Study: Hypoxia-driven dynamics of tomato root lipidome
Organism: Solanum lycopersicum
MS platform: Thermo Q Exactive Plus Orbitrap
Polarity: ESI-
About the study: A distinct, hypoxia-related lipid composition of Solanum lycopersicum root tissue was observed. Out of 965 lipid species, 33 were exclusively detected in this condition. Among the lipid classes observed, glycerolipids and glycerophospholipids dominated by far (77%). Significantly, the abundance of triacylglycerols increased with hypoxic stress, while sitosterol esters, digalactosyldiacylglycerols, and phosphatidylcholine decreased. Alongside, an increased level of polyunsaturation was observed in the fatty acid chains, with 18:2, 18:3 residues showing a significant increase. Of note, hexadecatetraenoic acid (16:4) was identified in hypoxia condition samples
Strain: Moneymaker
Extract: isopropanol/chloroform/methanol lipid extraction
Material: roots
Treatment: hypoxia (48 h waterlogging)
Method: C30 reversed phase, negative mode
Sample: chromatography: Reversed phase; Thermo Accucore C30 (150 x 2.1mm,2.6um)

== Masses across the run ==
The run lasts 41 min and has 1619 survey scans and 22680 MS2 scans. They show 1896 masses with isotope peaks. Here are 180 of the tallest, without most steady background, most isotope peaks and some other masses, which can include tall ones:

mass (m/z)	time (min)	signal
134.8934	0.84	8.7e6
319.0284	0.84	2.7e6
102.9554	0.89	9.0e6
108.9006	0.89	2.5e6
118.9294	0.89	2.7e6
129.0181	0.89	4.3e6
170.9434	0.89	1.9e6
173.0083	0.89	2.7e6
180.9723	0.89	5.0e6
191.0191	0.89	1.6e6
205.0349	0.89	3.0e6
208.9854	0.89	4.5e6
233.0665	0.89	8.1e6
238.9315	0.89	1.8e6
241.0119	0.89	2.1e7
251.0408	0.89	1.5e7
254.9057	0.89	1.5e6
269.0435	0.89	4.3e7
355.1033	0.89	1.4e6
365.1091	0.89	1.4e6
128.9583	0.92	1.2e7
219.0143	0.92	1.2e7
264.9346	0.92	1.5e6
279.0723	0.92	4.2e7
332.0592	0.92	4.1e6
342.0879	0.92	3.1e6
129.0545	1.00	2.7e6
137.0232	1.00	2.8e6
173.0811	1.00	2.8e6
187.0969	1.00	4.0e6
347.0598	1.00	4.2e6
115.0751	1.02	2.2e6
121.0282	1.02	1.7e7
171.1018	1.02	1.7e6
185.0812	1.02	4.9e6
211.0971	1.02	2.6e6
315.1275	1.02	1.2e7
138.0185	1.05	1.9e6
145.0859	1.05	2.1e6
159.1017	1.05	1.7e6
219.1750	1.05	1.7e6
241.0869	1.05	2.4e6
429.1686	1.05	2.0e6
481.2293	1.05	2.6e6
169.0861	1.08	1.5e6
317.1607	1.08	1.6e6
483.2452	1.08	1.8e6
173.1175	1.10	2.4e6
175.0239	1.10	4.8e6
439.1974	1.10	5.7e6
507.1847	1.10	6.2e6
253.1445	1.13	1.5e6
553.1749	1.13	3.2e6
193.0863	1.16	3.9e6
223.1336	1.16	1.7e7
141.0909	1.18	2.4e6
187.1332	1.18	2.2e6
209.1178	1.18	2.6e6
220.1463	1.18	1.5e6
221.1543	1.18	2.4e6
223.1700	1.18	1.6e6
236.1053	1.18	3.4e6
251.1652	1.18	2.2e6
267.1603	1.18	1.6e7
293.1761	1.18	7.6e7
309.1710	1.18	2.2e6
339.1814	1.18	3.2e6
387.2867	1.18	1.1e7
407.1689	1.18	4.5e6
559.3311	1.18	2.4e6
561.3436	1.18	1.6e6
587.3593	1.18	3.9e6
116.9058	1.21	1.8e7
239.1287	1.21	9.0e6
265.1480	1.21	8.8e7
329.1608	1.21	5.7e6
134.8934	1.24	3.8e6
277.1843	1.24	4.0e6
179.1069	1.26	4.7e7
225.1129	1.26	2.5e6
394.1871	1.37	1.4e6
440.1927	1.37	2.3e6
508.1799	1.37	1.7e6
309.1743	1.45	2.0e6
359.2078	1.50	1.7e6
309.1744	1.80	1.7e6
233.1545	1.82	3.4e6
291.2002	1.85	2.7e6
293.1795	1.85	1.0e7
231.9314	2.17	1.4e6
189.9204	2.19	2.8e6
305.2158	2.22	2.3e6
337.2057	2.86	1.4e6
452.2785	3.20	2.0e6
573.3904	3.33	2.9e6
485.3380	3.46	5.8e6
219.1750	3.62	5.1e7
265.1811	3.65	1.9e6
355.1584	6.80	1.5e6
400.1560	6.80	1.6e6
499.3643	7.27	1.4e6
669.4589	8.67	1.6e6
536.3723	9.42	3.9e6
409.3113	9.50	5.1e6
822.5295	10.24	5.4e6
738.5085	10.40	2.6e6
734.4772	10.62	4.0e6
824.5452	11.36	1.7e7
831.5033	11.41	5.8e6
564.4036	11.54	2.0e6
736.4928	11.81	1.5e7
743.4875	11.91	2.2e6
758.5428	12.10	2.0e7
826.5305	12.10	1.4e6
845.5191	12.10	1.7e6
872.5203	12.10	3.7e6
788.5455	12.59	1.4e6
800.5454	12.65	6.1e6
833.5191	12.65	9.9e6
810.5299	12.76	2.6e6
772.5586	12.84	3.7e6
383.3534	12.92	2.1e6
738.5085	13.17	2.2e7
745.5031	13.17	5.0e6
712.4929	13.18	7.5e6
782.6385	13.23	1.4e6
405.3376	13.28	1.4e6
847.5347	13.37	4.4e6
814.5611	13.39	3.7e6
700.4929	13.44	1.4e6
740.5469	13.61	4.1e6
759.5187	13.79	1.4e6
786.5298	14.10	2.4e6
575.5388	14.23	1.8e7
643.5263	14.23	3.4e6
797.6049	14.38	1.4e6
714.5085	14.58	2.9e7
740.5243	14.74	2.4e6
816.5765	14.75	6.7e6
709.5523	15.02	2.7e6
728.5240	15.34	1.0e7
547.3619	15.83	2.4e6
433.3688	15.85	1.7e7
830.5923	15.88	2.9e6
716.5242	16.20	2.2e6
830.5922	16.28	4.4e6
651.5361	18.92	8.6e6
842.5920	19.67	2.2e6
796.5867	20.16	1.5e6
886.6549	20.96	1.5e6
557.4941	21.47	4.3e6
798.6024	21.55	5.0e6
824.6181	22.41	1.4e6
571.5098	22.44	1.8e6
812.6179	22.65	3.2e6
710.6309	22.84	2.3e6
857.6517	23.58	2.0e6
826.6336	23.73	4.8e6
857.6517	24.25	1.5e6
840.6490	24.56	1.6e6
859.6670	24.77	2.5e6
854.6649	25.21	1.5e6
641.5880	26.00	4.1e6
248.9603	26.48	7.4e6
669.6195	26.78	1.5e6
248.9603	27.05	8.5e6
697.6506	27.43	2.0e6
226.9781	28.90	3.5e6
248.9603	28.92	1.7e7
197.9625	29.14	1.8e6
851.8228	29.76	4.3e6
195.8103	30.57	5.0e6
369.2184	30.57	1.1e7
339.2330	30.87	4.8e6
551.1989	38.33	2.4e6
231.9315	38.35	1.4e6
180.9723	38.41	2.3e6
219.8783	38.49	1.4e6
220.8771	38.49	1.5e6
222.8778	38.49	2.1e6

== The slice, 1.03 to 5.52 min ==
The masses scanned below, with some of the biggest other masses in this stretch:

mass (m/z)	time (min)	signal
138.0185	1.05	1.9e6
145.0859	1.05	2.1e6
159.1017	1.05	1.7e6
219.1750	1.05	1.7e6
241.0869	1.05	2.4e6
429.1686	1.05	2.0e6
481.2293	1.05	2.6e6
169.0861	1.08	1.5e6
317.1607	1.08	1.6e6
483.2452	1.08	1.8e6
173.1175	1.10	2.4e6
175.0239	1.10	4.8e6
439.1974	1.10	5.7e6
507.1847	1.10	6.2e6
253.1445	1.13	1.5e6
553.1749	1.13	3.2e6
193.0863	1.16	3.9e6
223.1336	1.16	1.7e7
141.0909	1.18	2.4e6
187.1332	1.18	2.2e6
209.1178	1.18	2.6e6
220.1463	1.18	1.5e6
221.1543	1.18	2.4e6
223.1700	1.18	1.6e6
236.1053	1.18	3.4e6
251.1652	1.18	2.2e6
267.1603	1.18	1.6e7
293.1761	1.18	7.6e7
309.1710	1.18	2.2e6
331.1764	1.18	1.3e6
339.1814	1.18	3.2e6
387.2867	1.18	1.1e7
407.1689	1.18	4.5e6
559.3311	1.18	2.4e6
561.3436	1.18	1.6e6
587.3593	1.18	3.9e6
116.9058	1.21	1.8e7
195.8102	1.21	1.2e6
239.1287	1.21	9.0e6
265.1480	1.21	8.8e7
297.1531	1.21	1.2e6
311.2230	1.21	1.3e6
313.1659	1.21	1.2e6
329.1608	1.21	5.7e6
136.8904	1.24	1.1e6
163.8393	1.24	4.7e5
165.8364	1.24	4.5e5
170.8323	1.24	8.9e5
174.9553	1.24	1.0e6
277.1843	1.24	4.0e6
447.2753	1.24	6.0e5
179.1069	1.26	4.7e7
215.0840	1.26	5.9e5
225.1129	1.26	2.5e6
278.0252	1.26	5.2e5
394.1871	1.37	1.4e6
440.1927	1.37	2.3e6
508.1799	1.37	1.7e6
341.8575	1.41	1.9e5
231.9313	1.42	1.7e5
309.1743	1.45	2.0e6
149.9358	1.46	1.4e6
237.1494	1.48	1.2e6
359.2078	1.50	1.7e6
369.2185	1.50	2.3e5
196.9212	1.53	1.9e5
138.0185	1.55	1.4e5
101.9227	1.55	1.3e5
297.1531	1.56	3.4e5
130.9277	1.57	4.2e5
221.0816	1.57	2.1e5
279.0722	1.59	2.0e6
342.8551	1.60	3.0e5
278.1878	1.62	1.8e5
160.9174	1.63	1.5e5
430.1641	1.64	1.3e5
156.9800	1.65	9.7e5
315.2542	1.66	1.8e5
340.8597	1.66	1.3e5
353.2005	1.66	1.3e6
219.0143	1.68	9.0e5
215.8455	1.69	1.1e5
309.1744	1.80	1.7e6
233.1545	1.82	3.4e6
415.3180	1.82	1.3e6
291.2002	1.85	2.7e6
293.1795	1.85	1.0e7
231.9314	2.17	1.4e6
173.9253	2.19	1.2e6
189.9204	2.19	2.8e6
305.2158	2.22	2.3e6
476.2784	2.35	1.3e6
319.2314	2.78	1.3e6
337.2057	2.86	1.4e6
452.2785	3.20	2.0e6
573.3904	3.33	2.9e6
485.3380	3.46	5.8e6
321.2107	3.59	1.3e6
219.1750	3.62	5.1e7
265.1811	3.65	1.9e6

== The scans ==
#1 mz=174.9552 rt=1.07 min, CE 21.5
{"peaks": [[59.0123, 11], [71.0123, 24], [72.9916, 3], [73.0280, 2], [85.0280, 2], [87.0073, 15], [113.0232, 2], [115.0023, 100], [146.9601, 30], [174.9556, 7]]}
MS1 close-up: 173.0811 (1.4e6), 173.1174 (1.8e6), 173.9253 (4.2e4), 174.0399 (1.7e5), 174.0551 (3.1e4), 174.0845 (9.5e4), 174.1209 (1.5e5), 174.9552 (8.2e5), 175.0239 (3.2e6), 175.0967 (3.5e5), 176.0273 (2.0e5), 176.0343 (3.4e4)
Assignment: Likely inorganic or metal-containing ion. A better scan would help confirm this. The spectrum may be mixed.

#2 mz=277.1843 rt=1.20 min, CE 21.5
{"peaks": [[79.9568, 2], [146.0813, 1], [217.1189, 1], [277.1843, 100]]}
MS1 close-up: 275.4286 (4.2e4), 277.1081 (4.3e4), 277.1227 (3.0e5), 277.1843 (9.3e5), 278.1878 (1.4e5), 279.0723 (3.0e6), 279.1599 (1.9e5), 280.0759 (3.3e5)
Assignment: Best ion formula, uncertain: C14H29O3S-. A better scan would help confirm this.

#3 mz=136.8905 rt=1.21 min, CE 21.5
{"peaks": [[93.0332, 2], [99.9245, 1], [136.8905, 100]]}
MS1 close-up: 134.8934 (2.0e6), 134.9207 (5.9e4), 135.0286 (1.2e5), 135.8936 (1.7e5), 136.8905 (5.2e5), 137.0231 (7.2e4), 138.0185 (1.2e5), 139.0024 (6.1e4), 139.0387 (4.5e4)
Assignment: Likely inorganic or metal-containing ion. A better scan would help confirm this.

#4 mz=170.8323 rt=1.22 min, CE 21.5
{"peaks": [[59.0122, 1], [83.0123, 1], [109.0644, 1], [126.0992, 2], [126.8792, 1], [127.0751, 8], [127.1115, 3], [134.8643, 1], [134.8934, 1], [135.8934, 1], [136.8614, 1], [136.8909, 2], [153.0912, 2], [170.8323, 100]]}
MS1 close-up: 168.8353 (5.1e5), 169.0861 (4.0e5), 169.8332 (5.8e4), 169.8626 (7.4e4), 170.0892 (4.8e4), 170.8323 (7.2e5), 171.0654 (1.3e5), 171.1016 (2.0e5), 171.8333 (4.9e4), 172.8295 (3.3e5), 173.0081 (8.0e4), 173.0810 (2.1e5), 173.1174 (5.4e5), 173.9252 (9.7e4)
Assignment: Likely inorganic or metal-containing ion. A better scan would help confirm this.

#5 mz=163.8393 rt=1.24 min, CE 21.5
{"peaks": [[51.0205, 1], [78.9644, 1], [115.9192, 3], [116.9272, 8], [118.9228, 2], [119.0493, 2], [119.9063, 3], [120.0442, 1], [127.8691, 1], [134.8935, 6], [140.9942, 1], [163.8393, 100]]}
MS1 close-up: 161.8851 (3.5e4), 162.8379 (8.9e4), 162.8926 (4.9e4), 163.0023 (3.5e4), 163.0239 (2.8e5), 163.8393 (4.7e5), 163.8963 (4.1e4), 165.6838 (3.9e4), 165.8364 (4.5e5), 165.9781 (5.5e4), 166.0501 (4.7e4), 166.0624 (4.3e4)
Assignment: Likely inorganic or metal-containing ion.

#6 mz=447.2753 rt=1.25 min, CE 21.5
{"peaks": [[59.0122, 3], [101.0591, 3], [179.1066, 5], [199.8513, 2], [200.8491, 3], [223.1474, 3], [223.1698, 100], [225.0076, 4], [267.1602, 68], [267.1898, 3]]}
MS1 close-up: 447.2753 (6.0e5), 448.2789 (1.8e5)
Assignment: Best ion formula, uncertain: C26H39O6-.
Fragment ions: 223.1698: C14H23O2- | 267.1602: C15H23O4-

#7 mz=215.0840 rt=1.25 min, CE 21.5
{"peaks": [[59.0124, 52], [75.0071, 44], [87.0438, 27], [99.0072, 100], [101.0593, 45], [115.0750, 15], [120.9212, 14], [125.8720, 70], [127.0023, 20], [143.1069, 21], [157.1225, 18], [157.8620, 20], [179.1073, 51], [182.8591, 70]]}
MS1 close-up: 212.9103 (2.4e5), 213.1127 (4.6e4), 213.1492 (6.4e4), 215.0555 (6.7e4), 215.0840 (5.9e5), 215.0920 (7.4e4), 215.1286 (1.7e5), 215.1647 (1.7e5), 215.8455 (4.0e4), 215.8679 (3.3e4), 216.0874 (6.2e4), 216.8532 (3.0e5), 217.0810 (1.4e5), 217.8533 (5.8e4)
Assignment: Losses from the precursor: HCl to 179.1073.

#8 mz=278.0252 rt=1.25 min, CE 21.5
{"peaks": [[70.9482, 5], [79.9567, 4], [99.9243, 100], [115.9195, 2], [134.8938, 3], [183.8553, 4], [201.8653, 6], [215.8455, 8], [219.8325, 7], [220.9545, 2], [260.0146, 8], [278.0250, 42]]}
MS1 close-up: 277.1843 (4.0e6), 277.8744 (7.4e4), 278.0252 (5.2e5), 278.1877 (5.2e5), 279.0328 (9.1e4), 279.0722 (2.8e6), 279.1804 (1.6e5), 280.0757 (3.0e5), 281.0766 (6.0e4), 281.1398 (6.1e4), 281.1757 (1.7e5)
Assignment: Likely inorganic or metal-containing ion. The spectrum may be mixed.

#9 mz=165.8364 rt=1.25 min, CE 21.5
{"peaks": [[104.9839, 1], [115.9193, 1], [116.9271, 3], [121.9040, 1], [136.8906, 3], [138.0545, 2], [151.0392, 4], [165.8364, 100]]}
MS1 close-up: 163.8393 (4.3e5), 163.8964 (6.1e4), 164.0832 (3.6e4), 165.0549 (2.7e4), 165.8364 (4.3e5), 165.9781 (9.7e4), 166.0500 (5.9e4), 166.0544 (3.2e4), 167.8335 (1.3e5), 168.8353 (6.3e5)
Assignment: Likely inorganic or metal-containing ion.

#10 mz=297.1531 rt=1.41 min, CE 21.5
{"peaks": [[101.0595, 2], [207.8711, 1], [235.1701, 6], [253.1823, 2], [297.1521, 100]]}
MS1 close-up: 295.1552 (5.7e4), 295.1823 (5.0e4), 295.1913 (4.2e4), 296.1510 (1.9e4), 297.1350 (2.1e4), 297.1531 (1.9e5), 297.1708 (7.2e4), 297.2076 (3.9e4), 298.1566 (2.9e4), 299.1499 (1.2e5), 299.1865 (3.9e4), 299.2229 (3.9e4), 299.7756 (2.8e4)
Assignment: Ion C16H25O3S-, likely [M-H]- of C16H26O3S; structure open. Class: Benzene and substituted derivatives. A better scan would help confirm this.
Fragment ions: 235.1701: C15H23O2- | 297.1521: C16H25O3S- (precursor)

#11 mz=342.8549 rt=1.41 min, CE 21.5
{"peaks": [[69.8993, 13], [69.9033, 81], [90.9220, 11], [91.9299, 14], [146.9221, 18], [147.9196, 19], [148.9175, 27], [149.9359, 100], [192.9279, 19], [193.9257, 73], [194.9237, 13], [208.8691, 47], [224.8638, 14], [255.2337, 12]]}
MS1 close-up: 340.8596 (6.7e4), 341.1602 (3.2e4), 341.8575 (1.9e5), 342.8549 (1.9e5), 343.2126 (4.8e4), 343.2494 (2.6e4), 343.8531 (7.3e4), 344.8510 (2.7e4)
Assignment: Likely inorganic or metal-containing ion.

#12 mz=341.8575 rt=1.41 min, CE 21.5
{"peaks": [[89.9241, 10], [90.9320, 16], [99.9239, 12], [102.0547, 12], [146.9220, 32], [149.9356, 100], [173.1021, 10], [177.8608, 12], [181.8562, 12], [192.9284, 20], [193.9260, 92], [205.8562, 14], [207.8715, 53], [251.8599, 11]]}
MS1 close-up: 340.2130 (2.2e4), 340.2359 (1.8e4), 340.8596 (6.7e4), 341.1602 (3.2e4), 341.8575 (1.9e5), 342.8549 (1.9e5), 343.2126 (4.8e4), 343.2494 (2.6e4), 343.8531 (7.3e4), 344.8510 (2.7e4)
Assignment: Likely inorganic or metal-containing ion.

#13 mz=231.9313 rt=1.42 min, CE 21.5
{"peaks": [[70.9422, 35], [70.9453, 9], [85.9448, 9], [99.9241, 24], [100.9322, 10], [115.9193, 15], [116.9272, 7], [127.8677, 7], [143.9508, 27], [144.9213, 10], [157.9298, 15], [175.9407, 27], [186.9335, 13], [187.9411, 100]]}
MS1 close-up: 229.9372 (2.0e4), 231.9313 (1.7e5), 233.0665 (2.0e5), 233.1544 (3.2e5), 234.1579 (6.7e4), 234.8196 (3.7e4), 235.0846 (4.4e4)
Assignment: Likely inorganic or metal-containing ion.

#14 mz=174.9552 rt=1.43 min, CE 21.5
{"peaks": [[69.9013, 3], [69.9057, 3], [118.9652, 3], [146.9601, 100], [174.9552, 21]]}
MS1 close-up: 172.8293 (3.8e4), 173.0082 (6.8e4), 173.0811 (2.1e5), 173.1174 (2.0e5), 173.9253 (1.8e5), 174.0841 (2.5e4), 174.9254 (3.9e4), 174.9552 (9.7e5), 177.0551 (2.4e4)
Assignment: Likely inorganic or metal-containing ion.

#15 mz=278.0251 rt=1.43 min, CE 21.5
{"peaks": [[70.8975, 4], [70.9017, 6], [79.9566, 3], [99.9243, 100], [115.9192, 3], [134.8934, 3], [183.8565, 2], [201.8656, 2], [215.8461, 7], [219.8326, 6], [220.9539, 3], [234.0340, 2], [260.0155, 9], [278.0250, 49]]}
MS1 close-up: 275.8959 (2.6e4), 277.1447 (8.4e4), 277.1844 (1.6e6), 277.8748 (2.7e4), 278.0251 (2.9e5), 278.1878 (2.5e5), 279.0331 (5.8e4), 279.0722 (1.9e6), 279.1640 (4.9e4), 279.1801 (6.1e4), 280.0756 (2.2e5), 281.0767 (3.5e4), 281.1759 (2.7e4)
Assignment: Likely inorganic or metal-containing ion.

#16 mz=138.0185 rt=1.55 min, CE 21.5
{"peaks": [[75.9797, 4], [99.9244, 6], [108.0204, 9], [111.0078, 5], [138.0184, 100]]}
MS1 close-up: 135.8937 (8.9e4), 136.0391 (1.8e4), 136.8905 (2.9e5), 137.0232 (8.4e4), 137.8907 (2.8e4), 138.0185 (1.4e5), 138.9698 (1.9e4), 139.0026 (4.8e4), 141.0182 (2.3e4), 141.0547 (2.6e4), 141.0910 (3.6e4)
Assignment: Likely inorganic or metal-containing ion. A better scan would help confirm this.

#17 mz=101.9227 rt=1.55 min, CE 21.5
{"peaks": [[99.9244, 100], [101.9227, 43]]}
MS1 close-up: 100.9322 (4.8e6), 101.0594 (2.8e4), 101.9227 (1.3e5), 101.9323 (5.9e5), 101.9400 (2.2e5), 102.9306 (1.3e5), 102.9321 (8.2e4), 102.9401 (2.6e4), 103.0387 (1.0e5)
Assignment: Likely inorganic or metal-containing ion. A better scan would help confirm this. The spectrum may be mixed.

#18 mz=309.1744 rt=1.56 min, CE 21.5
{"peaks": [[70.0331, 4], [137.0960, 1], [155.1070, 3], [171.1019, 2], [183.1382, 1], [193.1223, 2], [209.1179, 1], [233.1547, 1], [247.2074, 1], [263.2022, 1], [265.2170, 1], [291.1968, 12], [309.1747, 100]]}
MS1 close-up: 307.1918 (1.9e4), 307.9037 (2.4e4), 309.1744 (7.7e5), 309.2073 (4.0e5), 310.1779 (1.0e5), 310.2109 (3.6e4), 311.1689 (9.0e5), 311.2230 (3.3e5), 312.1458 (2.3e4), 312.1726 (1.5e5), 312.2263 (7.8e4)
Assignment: Best ion formula, uncertain: C14H29O5S-. This spectrum alone may not be enough to confirm it.

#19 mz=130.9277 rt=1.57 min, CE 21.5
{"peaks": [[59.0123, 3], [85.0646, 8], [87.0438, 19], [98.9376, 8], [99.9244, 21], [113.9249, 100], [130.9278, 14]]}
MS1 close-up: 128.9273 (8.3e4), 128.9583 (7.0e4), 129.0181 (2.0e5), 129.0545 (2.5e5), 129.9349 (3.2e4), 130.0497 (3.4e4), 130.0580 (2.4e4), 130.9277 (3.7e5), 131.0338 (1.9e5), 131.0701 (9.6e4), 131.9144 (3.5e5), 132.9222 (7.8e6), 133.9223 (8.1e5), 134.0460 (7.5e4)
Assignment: Likely inorganic or metal-containing ion.

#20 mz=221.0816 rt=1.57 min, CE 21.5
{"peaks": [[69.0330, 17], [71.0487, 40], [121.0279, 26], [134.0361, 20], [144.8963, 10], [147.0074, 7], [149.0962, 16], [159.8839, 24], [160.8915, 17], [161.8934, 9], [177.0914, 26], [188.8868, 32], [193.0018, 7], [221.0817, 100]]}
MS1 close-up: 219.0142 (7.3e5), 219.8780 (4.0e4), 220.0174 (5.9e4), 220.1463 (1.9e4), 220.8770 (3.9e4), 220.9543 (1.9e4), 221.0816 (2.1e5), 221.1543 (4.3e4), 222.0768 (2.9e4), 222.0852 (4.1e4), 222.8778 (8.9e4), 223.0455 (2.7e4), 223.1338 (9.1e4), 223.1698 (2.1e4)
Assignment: [M-H]- of C12H14O4; best candidate, uncertain: Monobutyl phthalate, CCCCOC(=O)c1ccccc1C(=O)O.

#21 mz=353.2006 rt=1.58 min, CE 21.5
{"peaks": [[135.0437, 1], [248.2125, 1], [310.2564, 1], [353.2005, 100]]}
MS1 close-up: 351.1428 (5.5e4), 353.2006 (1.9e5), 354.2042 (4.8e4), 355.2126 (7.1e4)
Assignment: The ion is C16H33O6S-. This ion alone may not settle the call.

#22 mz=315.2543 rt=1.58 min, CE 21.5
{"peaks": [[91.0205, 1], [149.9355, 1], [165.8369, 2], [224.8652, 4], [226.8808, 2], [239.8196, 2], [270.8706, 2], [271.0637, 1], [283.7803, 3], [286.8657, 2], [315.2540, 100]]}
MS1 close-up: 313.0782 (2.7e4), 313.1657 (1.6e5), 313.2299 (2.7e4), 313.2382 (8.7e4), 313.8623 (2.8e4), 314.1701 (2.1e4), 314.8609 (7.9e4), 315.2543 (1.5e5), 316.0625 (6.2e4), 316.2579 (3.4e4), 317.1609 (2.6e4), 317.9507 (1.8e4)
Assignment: Best ion formula, uncertain: C18H35O4-. A better scan would help confirm this.

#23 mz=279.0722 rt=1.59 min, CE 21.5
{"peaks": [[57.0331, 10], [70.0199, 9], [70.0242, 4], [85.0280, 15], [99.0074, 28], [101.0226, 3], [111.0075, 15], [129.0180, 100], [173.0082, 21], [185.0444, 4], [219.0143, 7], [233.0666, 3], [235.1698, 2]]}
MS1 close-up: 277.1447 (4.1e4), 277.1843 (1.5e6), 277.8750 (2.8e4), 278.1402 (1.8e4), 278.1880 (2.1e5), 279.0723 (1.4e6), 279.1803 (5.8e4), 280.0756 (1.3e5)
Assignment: The ion is C10H15O9-.

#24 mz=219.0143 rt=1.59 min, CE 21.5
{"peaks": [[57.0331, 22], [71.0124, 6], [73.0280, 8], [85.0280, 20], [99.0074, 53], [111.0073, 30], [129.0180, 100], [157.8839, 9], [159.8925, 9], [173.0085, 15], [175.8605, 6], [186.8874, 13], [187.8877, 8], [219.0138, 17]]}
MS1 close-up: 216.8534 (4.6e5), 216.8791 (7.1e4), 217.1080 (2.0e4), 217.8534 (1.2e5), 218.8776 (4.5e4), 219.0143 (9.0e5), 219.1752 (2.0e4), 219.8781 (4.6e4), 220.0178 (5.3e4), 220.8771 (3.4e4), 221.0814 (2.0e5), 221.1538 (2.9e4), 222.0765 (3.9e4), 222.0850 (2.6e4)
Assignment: Best ion formula, uncertain: C7H7O8-.

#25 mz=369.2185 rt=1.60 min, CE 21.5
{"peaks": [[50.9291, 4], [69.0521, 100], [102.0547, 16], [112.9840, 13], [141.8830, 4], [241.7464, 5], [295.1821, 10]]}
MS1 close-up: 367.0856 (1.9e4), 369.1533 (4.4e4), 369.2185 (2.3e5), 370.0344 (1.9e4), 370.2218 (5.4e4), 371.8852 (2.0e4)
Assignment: Best ion formula, uncertain: C22H29N2O3-. A better scan would help confirm this. Some main peaks are unassigned, so the spectrum may be mixed.

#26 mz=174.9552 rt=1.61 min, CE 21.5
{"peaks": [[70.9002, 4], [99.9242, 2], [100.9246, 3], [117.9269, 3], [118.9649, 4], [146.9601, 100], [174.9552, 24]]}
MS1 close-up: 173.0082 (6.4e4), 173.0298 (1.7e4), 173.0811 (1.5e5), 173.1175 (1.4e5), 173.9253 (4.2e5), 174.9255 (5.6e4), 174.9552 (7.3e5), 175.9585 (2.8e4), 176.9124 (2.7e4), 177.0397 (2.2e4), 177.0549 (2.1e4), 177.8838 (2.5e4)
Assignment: Likely inorganic or metal-containing ion.

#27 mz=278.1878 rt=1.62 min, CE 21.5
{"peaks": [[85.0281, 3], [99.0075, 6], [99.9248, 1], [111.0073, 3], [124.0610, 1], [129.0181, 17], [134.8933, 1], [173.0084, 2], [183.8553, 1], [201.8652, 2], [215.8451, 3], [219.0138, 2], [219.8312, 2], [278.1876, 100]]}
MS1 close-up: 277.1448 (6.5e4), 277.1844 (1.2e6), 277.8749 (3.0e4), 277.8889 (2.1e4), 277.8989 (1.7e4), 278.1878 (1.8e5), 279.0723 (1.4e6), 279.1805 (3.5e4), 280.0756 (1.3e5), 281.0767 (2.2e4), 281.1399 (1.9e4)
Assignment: Best ion formula, uncertain: C14H29O3S-. What was isolated is the M+1 isotope of that ion.

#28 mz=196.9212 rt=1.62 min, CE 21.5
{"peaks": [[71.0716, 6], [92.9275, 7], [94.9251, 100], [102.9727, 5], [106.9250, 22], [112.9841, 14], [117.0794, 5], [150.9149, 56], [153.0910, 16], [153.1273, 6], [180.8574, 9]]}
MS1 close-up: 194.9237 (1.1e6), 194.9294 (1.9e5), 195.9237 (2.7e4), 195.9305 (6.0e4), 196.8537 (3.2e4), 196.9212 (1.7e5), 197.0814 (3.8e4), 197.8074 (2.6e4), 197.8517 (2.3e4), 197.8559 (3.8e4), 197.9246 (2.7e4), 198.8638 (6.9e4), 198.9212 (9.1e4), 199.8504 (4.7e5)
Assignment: Likely inorganic or metal-containing ion.

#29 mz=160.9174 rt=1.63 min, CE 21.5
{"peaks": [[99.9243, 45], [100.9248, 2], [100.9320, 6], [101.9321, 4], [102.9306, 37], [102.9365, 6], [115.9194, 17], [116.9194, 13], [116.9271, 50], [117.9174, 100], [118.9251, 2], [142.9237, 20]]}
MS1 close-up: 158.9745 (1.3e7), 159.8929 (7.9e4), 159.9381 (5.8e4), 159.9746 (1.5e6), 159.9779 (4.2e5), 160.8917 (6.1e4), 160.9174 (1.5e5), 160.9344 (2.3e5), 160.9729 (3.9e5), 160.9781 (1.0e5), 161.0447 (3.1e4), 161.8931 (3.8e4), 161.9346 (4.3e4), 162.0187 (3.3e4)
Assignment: Likely inorganic or metal-containing ion. The spectrum may be mixed.

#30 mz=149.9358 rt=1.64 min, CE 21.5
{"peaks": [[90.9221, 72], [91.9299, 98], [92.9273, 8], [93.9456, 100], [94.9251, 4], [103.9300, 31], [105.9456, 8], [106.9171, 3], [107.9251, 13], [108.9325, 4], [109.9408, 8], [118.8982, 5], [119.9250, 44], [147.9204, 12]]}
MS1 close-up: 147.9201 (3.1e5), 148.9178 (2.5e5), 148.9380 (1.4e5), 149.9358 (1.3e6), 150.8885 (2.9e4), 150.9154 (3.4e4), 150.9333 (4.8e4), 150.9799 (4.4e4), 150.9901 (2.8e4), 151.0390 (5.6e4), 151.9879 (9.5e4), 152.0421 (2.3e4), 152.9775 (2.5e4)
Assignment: Likely inorganic or metal-containing ion.

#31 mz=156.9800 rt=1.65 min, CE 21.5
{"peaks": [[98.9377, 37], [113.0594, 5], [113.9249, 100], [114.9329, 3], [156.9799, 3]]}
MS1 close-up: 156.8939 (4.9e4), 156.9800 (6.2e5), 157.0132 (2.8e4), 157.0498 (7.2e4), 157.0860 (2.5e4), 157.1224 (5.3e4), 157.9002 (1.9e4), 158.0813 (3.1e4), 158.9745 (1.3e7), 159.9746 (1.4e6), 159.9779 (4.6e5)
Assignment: Likely inorganic or metal-containing ion.

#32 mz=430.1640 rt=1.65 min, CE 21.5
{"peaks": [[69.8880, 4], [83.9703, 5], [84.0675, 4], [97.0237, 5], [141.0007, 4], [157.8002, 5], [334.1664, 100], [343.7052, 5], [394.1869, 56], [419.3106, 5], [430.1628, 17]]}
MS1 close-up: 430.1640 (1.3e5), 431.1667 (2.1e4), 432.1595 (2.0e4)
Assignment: Best ion formula, uncertain: C20H29ClNO7-. This ion alone may not settle the call.
Fragment ions: 334.1664: C18H24NO5- | 394.1869: C20H28NO7- | 430.1628: C20H29ClNO7- (precursor)

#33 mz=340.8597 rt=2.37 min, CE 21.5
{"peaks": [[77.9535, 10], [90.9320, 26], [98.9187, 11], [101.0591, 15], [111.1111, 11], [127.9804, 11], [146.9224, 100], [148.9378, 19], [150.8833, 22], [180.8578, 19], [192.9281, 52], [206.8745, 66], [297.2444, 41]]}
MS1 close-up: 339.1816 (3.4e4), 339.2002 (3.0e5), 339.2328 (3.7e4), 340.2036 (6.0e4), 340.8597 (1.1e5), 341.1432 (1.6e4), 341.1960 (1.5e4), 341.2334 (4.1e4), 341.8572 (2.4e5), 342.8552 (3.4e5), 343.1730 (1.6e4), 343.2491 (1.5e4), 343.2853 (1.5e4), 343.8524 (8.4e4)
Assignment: Likely inorganic or metal-containing ion. The spectrum may be mixed.

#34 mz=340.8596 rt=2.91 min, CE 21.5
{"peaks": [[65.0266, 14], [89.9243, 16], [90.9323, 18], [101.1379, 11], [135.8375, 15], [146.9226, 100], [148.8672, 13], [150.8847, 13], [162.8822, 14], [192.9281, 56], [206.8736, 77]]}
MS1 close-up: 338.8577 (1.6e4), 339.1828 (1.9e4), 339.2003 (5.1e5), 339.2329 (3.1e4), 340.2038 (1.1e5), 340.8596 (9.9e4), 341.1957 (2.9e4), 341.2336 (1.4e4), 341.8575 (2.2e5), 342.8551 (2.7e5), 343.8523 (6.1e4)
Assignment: Likely inorganic or metal-containing ion. The spectrum may be mixed.

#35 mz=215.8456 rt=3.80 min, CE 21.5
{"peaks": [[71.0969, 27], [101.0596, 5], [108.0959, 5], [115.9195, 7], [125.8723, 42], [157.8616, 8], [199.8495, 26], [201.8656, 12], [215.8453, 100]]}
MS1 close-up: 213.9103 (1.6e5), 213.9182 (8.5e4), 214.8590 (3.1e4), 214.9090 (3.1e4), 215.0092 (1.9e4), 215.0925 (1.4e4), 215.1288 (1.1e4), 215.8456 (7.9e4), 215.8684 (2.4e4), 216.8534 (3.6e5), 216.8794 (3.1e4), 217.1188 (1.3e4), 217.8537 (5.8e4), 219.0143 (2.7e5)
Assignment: Likely inorganic or metal-containing ion.

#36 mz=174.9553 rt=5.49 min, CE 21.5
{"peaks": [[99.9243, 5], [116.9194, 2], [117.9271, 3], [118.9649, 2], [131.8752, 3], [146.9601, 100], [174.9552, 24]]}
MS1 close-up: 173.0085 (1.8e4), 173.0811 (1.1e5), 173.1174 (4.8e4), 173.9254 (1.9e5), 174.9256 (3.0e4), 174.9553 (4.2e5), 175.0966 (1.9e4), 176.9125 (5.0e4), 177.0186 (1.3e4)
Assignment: Likely inorganic or metal-containing ion.

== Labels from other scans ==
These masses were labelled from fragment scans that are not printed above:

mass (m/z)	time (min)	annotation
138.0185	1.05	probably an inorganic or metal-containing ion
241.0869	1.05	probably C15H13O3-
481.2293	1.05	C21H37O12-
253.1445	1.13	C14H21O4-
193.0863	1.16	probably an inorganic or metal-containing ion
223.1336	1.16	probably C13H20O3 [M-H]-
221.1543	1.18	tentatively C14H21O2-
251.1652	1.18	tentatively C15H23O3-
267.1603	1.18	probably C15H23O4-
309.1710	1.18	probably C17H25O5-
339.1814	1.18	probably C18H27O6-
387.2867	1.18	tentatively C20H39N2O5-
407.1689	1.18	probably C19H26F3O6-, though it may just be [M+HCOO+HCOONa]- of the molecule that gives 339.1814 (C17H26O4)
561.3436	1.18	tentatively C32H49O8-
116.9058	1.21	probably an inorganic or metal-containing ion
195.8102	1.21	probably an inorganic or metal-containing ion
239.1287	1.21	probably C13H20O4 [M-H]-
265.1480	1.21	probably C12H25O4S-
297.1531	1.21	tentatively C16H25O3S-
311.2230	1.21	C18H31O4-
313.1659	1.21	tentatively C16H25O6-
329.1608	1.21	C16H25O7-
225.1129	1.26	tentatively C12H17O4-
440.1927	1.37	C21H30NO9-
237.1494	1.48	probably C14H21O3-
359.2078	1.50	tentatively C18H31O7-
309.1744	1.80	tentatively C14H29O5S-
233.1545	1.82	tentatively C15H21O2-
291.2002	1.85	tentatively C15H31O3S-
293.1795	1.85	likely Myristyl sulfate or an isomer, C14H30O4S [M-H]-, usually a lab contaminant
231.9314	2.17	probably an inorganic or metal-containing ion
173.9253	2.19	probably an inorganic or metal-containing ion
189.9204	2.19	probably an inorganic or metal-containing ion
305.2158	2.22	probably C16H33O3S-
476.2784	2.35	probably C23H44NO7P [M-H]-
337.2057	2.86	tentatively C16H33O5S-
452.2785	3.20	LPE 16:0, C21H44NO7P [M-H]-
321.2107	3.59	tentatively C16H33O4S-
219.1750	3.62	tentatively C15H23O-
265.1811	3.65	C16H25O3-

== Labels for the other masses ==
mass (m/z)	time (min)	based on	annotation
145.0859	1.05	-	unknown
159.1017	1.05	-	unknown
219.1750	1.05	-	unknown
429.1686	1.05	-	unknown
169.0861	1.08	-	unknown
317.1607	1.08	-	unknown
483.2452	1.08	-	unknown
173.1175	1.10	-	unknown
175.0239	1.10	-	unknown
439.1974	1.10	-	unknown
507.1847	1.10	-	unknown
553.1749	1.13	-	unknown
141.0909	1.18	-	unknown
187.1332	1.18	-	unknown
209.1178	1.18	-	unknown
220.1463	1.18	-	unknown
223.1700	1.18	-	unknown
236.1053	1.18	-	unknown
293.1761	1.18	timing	probably [M-H]- of the molecule that gives 339.1814 (C17H26O4)
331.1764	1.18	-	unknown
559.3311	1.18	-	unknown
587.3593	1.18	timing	probably [2M-H]- of the molecule that gives 339.1814 (C17H26O4)
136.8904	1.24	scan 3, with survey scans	probably an isotope peak of 134.8934
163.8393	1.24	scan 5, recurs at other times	probably an inorganic or metal-containing ion (perhaps background, or a peak's tail)
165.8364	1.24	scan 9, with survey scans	probably an isotope peak of 163.8393
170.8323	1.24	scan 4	probably an inorganic or metal-containing ion
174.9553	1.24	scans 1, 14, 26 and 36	probably an inorganic or metal-containing ion
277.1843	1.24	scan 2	tentatively C14H29O3S-
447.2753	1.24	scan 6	tentatively C26H39O6-
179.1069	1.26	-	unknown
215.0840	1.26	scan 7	unknown
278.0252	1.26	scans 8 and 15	probably an inorganic or metal-containing ion
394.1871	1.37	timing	probably [M-H]- of the molecule that gives 440.1927 (C20H29NO7)
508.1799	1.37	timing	probably [M+HCOO+HCOONa]- of the molecule that gives 440.1927 (C20H29NO7)
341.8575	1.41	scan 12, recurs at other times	probably an inorganic or metal-containing ion (perhaps background, or a peak's tail)
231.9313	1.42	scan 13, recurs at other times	probably an inorganic or metal-containing ion (perhaps background, or a peak's tail)
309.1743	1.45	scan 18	tentatively C14H29O5S-
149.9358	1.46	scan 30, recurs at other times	probably an inorganic or metal-containing ion (perhaps background, or a peak's tail)
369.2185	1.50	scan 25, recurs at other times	tentatively C22H29N2O3- (the spectrum may be mixed) (perhaps background, or a peak's tail)
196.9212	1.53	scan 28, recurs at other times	probably an inorganic or metal-containing ion (perhaps background, or a peak's tail)
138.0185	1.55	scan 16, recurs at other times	probably an inorganic or metal-containing ion (perhaps background, or a peak's tail)
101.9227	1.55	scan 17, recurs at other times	probably an inorganic or metal-containing ion (perhaps background, or a peak's tail)
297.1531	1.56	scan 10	probably C16H26O3S [M-H]-
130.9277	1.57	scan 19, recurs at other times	probably an inorganic or metal-containing ion (perhaps background, or a peak's tail)
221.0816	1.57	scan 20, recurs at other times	tentatively Monobutyl phthalate, C12H14O4 [M-H]-, usually a lab contaminant (perhaps background, or a peak's tail)
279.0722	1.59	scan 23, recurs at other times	probably C10H15O9- (perhaps background, or a peak's tail)
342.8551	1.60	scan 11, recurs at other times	probably an inorganic or metal-containing ion (perhaps background, or a peak's tail)
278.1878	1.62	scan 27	perhaps an isotope peak of C14H29O3S-
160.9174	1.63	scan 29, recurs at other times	probably an inorganic or metal-containing ion (perhaps background, or a peak's tail)
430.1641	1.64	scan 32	tentatively C20H29ClNO7-
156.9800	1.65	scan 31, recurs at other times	probably an inorganic or metal-containing ion (perhaps background, or a peak's tail)
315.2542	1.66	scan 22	tentatively C18H35O4-
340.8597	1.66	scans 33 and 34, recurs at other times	probably an inorganic or metal-containing ion (perhaps background, or a peak's tail)
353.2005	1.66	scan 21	probably C16H33O6S-
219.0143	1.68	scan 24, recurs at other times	tentatively C7H7O8- (perhaps background, or a peak's tail)
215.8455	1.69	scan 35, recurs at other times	probably an inorganic or metal-containing ion (perhaps background, or a peak's tail)
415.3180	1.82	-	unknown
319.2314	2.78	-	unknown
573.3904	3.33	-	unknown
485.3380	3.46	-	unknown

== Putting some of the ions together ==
- At 1.18 min, 3 masses probably come from one molecule, C17H26O4: 339.1814 [M+HCOO]-, 293.1761 [M-H]- and 587.3593 [2M-H]-.
- At 1.37 min, 3 masses probably come from one molecule, C20H29NO7: 440.1927 [M+HCOO]-, 394.1871 [M-H]- and 508.1799 [M+HCOO+HCOONa]-.